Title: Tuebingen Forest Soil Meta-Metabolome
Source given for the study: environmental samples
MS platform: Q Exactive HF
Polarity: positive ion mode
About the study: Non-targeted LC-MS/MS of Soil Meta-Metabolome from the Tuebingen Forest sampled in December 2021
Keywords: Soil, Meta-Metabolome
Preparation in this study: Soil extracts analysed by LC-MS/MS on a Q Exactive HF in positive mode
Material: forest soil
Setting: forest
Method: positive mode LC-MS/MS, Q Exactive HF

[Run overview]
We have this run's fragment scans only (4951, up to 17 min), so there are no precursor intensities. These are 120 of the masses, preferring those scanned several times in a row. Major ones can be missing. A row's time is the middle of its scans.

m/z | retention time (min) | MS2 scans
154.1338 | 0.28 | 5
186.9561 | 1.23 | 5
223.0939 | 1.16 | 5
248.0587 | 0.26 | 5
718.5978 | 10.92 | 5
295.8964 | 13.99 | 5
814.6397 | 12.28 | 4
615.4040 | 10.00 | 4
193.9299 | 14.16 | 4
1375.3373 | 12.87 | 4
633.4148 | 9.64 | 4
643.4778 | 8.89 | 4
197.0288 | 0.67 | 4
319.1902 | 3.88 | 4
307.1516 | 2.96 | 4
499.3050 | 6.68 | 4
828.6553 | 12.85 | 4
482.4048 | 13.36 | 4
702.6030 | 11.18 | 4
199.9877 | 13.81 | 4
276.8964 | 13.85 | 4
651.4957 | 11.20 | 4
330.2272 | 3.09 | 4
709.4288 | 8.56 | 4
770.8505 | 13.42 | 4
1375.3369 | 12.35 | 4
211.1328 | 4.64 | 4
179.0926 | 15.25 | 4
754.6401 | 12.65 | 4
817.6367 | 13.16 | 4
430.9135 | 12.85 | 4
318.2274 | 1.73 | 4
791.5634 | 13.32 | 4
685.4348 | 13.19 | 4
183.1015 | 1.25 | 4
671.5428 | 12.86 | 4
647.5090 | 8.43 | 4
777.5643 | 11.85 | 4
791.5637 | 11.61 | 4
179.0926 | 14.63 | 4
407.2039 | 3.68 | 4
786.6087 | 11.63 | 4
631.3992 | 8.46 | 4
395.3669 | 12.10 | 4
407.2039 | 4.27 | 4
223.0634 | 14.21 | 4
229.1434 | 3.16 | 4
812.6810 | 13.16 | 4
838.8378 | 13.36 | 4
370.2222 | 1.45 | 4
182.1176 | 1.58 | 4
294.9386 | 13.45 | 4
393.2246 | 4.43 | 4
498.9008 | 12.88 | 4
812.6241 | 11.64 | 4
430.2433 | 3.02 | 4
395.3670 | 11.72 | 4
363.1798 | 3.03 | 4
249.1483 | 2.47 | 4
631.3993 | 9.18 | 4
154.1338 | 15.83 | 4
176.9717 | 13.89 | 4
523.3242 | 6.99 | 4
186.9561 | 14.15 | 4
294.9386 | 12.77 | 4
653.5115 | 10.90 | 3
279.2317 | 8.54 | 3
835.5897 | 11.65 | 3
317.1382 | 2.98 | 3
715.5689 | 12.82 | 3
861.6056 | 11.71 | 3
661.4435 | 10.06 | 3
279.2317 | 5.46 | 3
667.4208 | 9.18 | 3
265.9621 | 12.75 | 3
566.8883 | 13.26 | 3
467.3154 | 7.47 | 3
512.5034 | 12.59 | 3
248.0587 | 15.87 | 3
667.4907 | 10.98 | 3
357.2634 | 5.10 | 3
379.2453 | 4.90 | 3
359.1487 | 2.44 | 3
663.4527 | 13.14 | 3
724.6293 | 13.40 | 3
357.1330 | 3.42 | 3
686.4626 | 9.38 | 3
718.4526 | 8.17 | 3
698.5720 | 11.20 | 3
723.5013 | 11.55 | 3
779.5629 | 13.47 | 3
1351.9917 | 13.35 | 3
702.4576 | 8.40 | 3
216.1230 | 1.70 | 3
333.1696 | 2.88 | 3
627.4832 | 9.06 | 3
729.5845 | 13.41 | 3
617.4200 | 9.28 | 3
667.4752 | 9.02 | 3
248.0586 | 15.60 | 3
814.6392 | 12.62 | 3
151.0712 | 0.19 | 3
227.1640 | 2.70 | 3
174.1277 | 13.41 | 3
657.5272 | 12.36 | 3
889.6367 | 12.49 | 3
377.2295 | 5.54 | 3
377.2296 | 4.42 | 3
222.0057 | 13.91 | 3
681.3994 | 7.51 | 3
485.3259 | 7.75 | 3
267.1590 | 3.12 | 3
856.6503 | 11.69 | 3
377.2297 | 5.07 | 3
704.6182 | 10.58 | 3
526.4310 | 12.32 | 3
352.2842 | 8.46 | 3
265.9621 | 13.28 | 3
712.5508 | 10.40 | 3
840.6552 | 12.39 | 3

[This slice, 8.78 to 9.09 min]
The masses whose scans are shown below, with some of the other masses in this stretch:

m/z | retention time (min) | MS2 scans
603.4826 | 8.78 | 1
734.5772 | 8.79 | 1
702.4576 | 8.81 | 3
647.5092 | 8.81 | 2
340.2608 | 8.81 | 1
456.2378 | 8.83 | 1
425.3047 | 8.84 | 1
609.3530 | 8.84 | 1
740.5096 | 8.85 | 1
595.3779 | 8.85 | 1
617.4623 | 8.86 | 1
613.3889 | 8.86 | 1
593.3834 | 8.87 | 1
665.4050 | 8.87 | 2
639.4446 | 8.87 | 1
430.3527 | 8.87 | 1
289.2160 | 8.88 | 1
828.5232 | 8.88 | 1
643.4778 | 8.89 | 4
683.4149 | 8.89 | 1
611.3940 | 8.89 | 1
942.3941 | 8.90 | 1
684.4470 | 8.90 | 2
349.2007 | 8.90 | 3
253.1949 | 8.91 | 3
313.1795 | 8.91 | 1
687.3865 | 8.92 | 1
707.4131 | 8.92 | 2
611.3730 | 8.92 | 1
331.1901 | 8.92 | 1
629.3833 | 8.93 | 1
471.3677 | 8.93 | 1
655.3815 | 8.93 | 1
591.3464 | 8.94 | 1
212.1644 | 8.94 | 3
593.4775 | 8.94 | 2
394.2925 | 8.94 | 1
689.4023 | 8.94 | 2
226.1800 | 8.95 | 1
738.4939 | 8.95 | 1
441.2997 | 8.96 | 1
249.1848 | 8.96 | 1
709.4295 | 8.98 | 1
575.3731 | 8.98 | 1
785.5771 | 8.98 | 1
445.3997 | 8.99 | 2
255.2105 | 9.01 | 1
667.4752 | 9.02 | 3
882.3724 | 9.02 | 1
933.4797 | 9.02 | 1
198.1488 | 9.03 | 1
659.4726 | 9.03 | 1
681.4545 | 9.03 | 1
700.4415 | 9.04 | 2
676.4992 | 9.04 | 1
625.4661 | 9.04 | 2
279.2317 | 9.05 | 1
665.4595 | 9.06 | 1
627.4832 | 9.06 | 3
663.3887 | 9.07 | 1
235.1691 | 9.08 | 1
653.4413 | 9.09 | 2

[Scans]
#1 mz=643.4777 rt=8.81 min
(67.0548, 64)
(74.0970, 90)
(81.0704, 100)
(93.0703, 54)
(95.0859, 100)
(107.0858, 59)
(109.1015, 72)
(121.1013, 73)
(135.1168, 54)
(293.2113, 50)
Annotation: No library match. Formula: undetermined. Small ions: 109.1015 C8H13+, 107.0858 C8H11+, 95.0859 C7H11+, 93.0703 C7H9+, 81.0704 C6H9+, 74.0970 C4H12N+.

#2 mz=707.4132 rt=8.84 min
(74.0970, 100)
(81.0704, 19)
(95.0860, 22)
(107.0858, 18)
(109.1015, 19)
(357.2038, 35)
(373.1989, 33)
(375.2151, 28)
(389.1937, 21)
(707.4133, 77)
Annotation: Likely formula C40H60O9 ([M+Na]+, ion C40H60NaO9+). Estimated probability 0.76.
Fragment ions:
707.4133 = C40H60NaO9+ (precursor)
389.1937 = C20H30NaO6+
375.2151 = C20H32NaO5+
373.1989 = C20H30NaO5+
357.2038 = C20H30NaO4+
109.1015 = C8H13+
107.0858 = C8H11+
95.0860 = C7H11+
81.0704 = C6H9+

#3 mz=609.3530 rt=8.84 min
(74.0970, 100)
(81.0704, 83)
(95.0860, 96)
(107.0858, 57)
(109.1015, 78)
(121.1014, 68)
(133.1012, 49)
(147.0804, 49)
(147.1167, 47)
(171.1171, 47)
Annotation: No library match. Formula: undetermined. Small ions: 109.1015 C8H13+, 107.0858 C8H11+, 95.0860 C7H11+, 81.0704 C6H9+.

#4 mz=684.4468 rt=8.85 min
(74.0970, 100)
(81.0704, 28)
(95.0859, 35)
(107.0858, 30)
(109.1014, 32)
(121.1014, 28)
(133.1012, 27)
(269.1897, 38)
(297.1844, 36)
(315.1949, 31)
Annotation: Tentative composition C40H62NO8+. Estimated probability 0.79.
Fragment ions:
315.1949 = C20H27O3+
297.1844 = C20H25O2+
269.1897 = C19H25O+
109.1014 = C8H13+
107.0858 = C8H11+
95.0859 = C7H11+
81.0704 = C6H9+

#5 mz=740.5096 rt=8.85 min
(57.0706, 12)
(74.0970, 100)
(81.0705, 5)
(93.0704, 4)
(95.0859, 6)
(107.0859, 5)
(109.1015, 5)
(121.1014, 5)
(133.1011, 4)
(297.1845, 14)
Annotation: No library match. Formula: undetermined. Small ions: 109.1015 C8H13+, 107.0859 C8H11+, 95.0859 C7H11+.

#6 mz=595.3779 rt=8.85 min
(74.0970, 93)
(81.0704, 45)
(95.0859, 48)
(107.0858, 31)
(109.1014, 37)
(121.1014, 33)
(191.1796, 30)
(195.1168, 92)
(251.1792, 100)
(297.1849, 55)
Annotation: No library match. Formula: undetermined. Small ions: 109.1014 C8H13+, 107.0858 C8H11+, 95.0859 C7H11+, 81.0704 C6H9+.

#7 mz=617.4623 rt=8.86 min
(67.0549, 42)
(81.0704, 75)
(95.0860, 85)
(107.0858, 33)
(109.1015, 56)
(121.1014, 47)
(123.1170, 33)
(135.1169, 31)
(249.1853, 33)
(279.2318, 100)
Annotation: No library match. Formula: undetermined. Small ions: 109.1015 C8H13+, 107.0858 C8H11+, 95.0860 C7H11+, 81.0704 C6H9+.

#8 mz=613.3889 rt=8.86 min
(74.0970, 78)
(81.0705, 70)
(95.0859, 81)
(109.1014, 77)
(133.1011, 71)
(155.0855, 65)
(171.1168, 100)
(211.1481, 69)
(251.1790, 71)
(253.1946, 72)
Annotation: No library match. Formula: undetermined. Small ions: 155.0855 C12H11+, 109.1014 C8H13+, 95.0859 C7H11+, 81.0705 C6H9+.

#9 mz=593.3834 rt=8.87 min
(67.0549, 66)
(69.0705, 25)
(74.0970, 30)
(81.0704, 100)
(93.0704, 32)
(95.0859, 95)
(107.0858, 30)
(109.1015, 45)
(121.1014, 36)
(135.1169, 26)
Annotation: Tentative composition C37H53O6+. Another ion of the same compound would help confirm this. Estimated probability 0.72.
Fragment ions:
109.1015 = C8H13+
107.0858 = C8H11+
95.0859 = C7H11+
93.0704 = C7H9+
81.0704 = C6H9+
69.0705 = C5H9+
67.0549 = C5H7+

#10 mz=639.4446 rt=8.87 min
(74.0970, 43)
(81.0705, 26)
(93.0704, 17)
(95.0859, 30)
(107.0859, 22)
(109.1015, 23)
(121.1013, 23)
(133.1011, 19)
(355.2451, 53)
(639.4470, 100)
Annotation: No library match. Formula: undetermined. Small ions: 109.1015 C8H13+, 107.0859 C8H11+, 95.0859 C7H11+, 93.0704 C7H9+, 81.0705 C6H9+.

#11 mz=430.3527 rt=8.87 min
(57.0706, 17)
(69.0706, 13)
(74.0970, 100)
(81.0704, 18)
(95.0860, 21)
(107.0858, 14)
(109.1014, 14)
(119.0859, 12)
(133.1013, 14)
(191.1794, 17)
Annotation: Likely formula C24H47NO5 ([M+H]+, ion C24H48NO5+). This scan alone may not settle the call. Estimated probability 0.84.
Fragment ions:
191.1794 = C14H23+
119.0859 = C9H11+
109.1014 = C8H13+
107.0858 = C8H11+
95.0860 = C7H11+
81.0704 = C6H9+
74.0970 = C4H12N+
69.0706 = C5H9+
57.0706 = C4H9+

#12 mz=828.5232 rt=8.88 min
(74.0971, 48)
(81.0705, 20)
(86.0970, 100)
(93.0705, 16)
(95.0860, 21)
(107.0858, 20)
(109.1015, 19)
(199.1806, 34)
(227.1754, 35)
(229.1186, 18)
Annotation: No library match. Formula: undetermined. Small ions: 109.1015 C8H13+, 107.0858 C8H11+, 95.0860 C7H11+, 86.0970 C5H12N+. Possible markers: 86.0970 (leucine or isoleucine immonium).

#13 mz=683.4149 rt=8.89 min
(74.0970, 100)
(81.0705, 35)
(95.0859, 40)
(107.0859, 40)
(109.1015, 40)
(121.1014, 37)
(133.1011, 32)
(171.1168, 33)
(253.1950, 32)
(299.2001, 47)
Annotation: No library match. Formula: undetermined. Small ions: 109.1015 C8H13+, 107.0859 C8H11+, 95.0859 C7H11+.

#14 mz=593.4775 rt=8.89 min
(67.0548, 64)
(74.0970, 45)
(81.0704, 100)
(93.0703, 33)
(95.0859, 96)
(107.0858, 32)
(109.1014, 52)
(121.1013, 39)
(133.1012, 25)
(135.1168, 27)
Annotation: Ion formula C36H65O6+; adduct and structure open. Estimated probability 0.99. Likely class: Fatty Acyls.
Fragment ions:
109.1014 = C8H13+
107.0858 = C8H11+
95.0859 = C7H11+
93.0703 = C7H9+
81.0704 = C6H9+
67.0548 = C5H7+

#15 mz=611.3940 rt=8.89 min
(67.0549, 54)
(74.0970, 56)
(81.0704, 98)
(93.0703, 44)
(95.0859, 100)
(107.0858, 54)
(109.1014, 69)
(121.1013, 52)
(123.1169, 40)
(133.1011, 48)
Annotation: Tentative composition C37H55O7+. Estimated probability 0.78.
Fragment ions:
109.1014 = C8H13+
107.0858 = C8H11+
95.0859 = C7H11+
93.0703 = C7H9+
81.0704 = C6H9+
67.0549 = C5H7+

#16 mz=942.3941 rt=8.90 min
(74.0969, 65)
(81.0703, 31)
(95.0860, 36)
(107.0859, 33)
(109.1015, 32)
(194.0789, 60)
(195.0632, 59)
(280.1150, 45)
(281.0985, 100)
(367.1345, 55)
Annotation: Tentative composition C42H65NNaO21+. Another ion of the same compound would help confirm this. Estimated probability 0.79.
Fragment ions:
280.1150 = C12H19NNaO5+
195.0632 = C8H12NaO4+
194.0789 = C8H13NNaO3+
109.1015 = C8H13+
107.0859 = C8H11+
95.0860 = C7H11+
81.0703 = C6H9+
74.0969 = C4H12N+

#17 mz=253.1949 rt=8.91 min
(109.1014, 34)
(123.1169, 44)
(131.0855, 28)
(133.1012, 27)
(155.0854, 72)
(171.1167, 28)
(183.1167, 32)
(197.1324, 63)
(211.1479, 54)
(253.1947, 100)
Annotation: Ion formula C19H25+; adduct and structure open. Estimated probability 1.00.
Fragment ions:
253.1947 = C19H25+ (precursor)
211.1479 = C16H19+ (loss of C3H6)
197.1324 = C15H17+ (loss of C4H8)
183.1167 = C14H15+ (loss of C5H10)
155.0854 = C12H11+ (loss of C7H14)
109.1014 = C8H13+

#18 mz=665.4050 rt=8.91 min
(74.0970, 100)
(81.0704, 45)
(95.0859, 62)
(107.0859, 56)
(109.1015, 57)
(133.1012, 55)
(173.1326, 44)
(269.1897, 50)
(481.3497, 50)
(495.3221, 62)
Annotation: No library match. Formula: undetermined. Small ions: 109.1015 C8H13+, 107.0859 C8H11+, 95.0859 C7H11+, 81.0704 C6H9+.

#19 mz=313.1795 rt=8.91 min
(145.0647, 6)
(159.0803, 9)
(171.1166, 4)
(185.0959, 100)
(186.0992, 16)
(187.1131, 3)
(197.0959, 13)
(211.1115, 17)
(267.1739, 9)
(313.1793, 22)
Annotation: Ion formula C20H25O3+; adduct and structure open. Estimated probability 1.00.
Fragment ions:
313.1793 = C20H25O3+ (precursor)
267.1739 = C19H23O+ (loss of CH2O2)
211.1115 = C15H15O+
197.0959 = C14H13O+
185.0959 = C13H13O+
159.0803 = C11H11O+
145.0647 = C10H9O+

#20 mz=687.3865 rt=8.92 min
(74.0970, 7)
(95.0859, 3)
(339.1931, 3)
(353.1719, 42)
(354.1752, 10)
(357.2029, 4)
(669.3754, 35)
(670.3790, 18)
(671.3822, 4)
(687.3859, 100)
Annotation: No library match. Formula: undetermined. Small ions: 95.0859 C7H11+, 74.0970 C4H12N+.

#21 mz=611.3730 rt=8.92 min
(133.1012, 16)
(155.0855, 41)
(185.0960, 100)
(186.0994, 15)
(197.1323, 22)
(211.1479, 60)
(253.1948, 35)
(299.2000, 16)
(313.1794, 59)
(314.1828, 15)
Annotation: Tentative composition C40H51O5+. Another ion of the same compound would help confirm this. Estimated probability 0.50.
Fragment ions:
313.1794 = C20H25O3+
299.2000 = C20H27O2+
253.1948 = C19H25+
211.1479 = C16H19+
197.1323 = C15H17+
185.0960 = C13H13O+
155.0855 = C12H11+

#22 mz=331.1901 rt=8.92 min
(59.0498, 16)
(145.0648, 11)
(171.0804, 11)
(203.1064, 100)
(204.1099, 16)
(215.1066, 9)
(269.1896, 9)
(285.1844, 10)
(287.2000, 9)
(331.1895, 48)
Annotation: Ion formula C20H27O4+; adduct and structure open. Estimated probability 1.00.
Fragment ions:
331.1895 = C20H27O4+ (precursor)
287.2000 = C19H27O2+ (loss of CO2)
285.1844 = C19H25O2+ (loss of CH2O2)
269.1896 = C19H25O+ (loss of CH2O3)
215.1066 = C14H15O2+
203.1064 = C13H15O2+
171.0804 = C12H11O+
145.0648 = C10H9O+
59.0498 = C3H7O+

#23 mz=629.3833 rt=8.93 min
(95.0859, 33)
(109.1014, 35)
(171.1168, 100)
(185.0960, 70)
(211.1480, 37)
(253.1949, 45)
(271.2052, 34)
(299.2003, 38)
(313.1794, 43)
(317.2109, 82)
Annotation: Tentative composition C40H53O6+. Another ion of the same compound would help confirm this. Estimated probability 0.89.
Fragment ions:
317.2109 = C20H29O3+
313.1794 = C20H25O3+
299.2003 = C20H27O2+
271.2052 = C19H27O+
253.1949 = C19H25+
211.1480 = C16H19+
185.0960 = C13H13O+
109.1014 = C8H13+
95.0859 = C7H11+

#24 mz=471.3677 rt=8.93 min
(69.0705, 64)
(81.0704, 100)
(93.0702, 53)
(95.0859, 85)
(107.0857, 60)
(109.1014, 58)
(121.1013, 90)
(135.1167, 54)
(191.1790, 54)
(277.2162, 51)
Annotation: Likely formula C27H50O6 ([M+H]+, ion C27H51O6+). Estimated probability 0.73.
Fragment ions:
191.1790 = C14H23+
109.1014 = C8H13+
107.0857 = C8H11+
95.0859 = C7H11+
93.0702 = C7H9+
81.0704 = C6H9+
69.0705 = C5H9+

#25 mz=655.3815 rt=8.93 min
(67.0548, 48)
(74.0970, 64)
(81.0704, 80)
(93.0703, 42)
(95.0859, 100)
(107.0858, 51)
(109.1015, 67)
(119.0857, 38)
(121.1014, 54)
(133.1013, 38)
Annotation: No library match. Formula: undetermined. Small ions: 119.0857 C9H11+, 109.1015 C8H13+, 107.0858 C8H11+, 95.0859 C7H11+, 93.0703 C7H9+, 81.0704 C6H9+.

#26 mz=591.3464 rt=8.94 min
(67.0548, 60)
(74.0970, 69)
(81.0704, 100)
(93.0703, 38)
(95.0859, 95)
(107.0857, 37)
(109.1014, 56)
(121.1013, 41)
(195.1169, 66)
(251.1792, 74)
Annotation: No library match. Tentative formulas, best first: C32H51N2O6S+ 0.13. Small ions: 109.1014 C8H13+, 107.0857 C8H11+, 95.0859 C7H11+, 93.0703 C7H9+, 81.0704 C6H9+, 74.0970 C4H12N+.

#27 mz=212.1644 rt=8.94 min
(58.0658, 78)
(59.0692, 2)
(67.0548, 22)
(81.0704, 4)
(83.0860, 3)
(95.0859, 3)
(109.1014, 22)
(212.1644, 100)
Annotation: Ion formula C12H22NO2+; adduct and structure open. Estimated probability 0.99.
Fragment ions:
212.1644 = C12H22NO2+ (precursor)
109.1014 = C8H13+
81.0704 = C6H9+
67.0548 = C5H7+
58.0658 = C3H8N+

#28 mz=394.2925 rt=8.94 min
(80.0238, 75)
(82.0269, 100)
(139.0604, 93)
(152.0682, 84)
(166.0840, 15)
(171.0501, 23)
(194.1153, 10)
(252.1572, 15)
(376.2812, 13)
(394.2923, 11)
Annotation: Tentative composition C21H41NNaO4+. Another ion of the same compound would help confirm this. Estimated probability 0.81.
Fragment ions:
394.2923 = C21H41NNaO4+ (precursor)
252.1572 = C12H23NNaO3+
194.1153 = C9H17NNaO2+
166.0840 = C7H13NNaO2+
152.0682 = C6H11NNaO2+
82.0269 = C2H5NNaO+

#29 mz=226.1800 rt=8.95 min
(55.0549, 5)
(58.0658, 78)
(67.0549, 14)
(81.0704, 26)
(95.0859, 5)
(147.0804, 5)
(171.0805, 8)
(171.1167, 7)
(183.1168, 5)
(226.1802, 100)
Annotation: Likely formula C13H23NO2 ([M+H]+, ion C13H24NO2+). Estimated probability 0.84.
Fragment ions:
226.1802 = C13H24NO2+ (precursor)
95.0859 = C7H11+
81.0704 = C6H9+
67.0549 = C5H7+
58.0658 = C3H8N+
55.0549 = C4H7+

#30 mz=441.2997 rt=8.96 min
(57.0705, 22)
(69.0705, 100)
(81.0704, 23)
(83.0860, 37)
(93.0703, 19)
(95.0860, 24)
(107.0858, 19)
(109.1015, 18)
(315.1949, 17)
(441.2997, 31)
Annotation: Ion formula C28H41O4+; adduct and structure open. Estimated probability 0.99.
Fragment ions:
441.2997 = C28H41O4+ (precursor)
315.1949 = C20H27O3+
109.1015 = C8H13+
107.0858 = C8H11+
95.0860 = C7H11+
93.0703 = C7H9+
83.0860 = C6H11+
81.0704 = C6H9+
69.0705 = C5H9+
57.0705 = C4H9+

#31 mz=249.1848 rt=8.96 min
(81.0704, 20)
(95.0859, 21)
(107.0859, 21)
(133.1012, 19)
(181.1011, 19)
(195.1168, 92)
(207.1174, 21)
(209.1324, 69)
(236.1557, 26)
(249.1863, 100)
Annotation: Ion formula C16H25O2+; adduct and structure open. This scan alone may not settle the call.

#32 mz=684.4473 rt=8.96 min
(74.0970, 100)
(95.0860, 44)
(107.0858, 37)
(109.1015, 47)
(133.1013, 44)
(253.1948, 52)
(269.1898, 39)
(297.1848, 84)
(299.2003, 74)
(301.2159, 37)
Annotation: Tentative composition C40H62NO8+. Estimated probability 0.79.
Fragment ions:
301.2159 = C20H29O2+
299.2003 = C20H27O2+
297.1848 = C20H25O2+
269.1898 = C19H25O+
253.1948 = C19H25+
109.1015 = C8H13+
107.0858 = C8H11+
95.0860 = C7H11+

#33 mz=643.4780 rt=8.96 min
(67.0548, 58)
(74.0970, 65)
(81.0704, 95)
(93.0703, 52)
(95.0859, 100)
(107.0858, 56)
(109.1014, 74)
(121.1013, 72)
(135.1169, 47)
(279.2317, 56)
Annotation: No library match. Formula: undetermined. Small ions: 109.1014 C8H13+, 107.0858 C8H11+, 95.0859 C7H11+, 93.0703 C7H9+, 81.0704 C6H9+, 74.0970 C4H12N+.

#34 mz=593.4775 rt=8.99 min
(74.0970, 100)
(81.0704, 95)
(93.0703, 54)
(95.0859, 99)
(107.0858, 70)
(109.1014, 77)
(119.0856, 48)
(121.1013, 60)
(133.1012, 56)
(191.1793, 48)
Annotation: Ion formula C36H65O6+; adduct and structure open. This scan alone may not settle the call. Estimated probability 0.93.
Fragment ions:
191.1793 = C14H23+
119.0856 = C9H11+
109.1014 = C8H13+
107.0858 = C8H11+
95.0859 = C7H11+
93.0703 = C7H9+
81.0704 = C6H9+

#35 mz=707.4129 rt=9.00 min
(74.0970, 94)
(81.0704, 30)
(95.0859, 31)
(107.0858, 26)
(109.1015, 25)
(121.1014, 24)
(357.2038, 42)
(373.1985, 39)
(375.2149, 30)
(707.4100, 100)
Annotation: Likely formula C40H60O9 ([M+Na]+, ion C40H60NaO9+). Estimated probability 0.75.
Fragment ions:
707.4100 = C40H60NaO9+ (precursor)
375.2149 = C20H32NaO5+
373.1985 = C20H30NaO5+
357.2038 = C20H30NaO4+
109.1015 = C8H13+
107.0858 = C8H11+
95.0859 = C7H11+
81.0704 = C6H9+

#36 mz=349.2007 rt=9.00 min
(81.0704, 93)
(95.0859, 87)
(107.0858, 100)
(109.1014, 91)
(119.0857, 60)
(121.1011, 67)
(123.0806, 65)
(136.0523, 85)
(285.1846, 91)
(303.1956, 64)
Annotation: Likely formula C20H28O5 ([M+H]+, ion C20H29O5+). Estimated probability 0.84.
Fragment ions:
303.1956 = C19H27O3+ (loss of CH2O2)
285.1846 = C19H25O2+ (loss of CH2O2 + H2O)
136.0523 = C8H8O2+•
123.0806 = C8H11O+
119.0857 = C9H11+
109.1014 = C8H13+
107.0858 = C8H11+
95.0859 = C7H11+
81.0704 = C6H9+

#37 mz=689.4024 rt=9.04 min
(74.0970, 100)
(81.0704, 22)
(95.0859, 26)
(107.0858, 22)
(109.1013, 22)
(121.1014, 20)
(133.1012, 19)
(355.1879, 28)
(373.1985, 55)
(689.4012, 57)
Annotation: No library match. Formula: undetermined. Small ions: 109.1013 C8H13+, 107.0858 C8H11+, 95.0859 C7H11+, 81.0704 C6H9+, 74.0970 C4H12N+.

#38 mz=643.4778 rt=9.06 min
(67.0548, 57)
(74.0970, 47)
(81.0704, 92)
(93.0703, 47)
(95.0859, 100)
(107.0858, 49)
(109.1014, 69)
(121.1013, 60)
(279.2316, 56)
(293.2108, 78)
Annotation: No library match. Formula: undetermined. Small ions: 109.1014 C8H13+, 107.0858 C8H11+, 95.0859 C7H11+, 93.0703 C7H9+, 81.0704 C6H9+, 74.0970 C4H12N+.

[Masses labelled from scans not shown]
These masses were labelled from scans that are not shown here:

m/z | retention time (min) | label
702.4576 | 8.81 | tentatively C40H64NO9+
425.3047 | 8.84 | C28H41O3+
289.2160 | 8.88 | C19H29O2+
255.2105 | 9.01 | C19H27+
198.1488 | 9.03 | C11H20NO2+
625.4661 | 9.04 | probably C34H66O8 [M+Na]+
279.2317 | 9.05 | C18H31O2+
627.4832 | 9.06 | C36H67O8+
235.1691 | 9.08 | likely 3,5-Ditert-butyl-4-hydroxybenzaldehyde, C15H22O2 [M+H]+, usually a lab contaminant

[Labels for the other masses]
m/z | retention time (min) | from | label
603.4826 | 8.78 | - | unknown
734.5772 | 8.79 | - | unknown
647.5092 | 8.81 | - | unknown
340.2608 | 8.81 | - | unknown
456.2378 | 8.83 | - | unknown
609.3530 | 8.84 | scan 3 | unknown
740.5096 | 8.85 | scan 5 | unknown
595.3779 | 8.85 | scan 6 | unknown
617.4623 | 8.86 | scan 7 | unknown
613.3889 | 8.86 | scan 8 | unknown
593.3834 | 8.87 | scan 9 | tentatively C37H53O6+
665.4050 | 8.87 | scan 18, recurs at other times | unknown (perhaps background, or a peak's tail)
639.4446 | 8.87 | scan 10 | unknown
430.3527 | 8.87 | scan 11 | probably C24H47NO5 [M+H]+
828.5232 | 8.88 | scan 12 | unknown
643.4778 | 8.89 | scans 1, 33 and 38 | unknown
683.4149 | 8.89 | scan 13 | unknown
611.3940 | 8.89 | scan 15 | tentatively C37H55O7+
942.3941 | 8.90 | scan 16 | tentatively C42H65NNaO21+
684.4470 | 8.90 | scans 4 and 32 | tentatively C40H62NO8+
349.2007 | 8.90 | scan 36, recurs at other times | probably C20H28O5 [M+H]+ (perhaps background, or a peak's tail)
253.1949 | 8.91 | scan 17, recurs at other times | C19H25+ (perhaps background, or a peak's tail)
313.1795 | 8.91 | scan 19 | C20H25O3+
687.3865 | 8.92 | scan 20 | unknown
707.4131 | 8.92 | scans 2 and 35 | probably C40H60O9 [M+Na]+
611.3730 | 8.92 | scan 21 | tentatively C40H51O5+
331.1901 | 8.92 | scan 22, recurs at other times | C20H27O4+ (perhaps background, or a peak's tail)
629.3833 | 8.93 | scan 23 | tentatively C40H53O6+
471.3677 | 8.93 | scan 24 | probably C27H50O6 [M+H]+
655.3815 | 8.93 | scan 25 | unknown
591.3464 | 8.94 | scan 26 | unknown
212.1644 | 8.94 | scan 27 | C12H22NO2+
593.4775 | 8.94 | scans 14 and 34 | C36H65O6+
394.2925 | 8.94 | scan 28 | tentatively C21H41NNaO4+
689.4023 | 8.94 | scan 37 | unknown
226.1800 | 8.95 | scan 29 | probably C13H23NO2 [M+H]+
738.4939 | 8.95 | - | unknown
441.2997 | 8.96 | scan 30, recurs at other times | C28H41O4+ (perhaps background, or a peak's tail)
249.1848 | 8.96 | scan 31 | probably C16H25O2+
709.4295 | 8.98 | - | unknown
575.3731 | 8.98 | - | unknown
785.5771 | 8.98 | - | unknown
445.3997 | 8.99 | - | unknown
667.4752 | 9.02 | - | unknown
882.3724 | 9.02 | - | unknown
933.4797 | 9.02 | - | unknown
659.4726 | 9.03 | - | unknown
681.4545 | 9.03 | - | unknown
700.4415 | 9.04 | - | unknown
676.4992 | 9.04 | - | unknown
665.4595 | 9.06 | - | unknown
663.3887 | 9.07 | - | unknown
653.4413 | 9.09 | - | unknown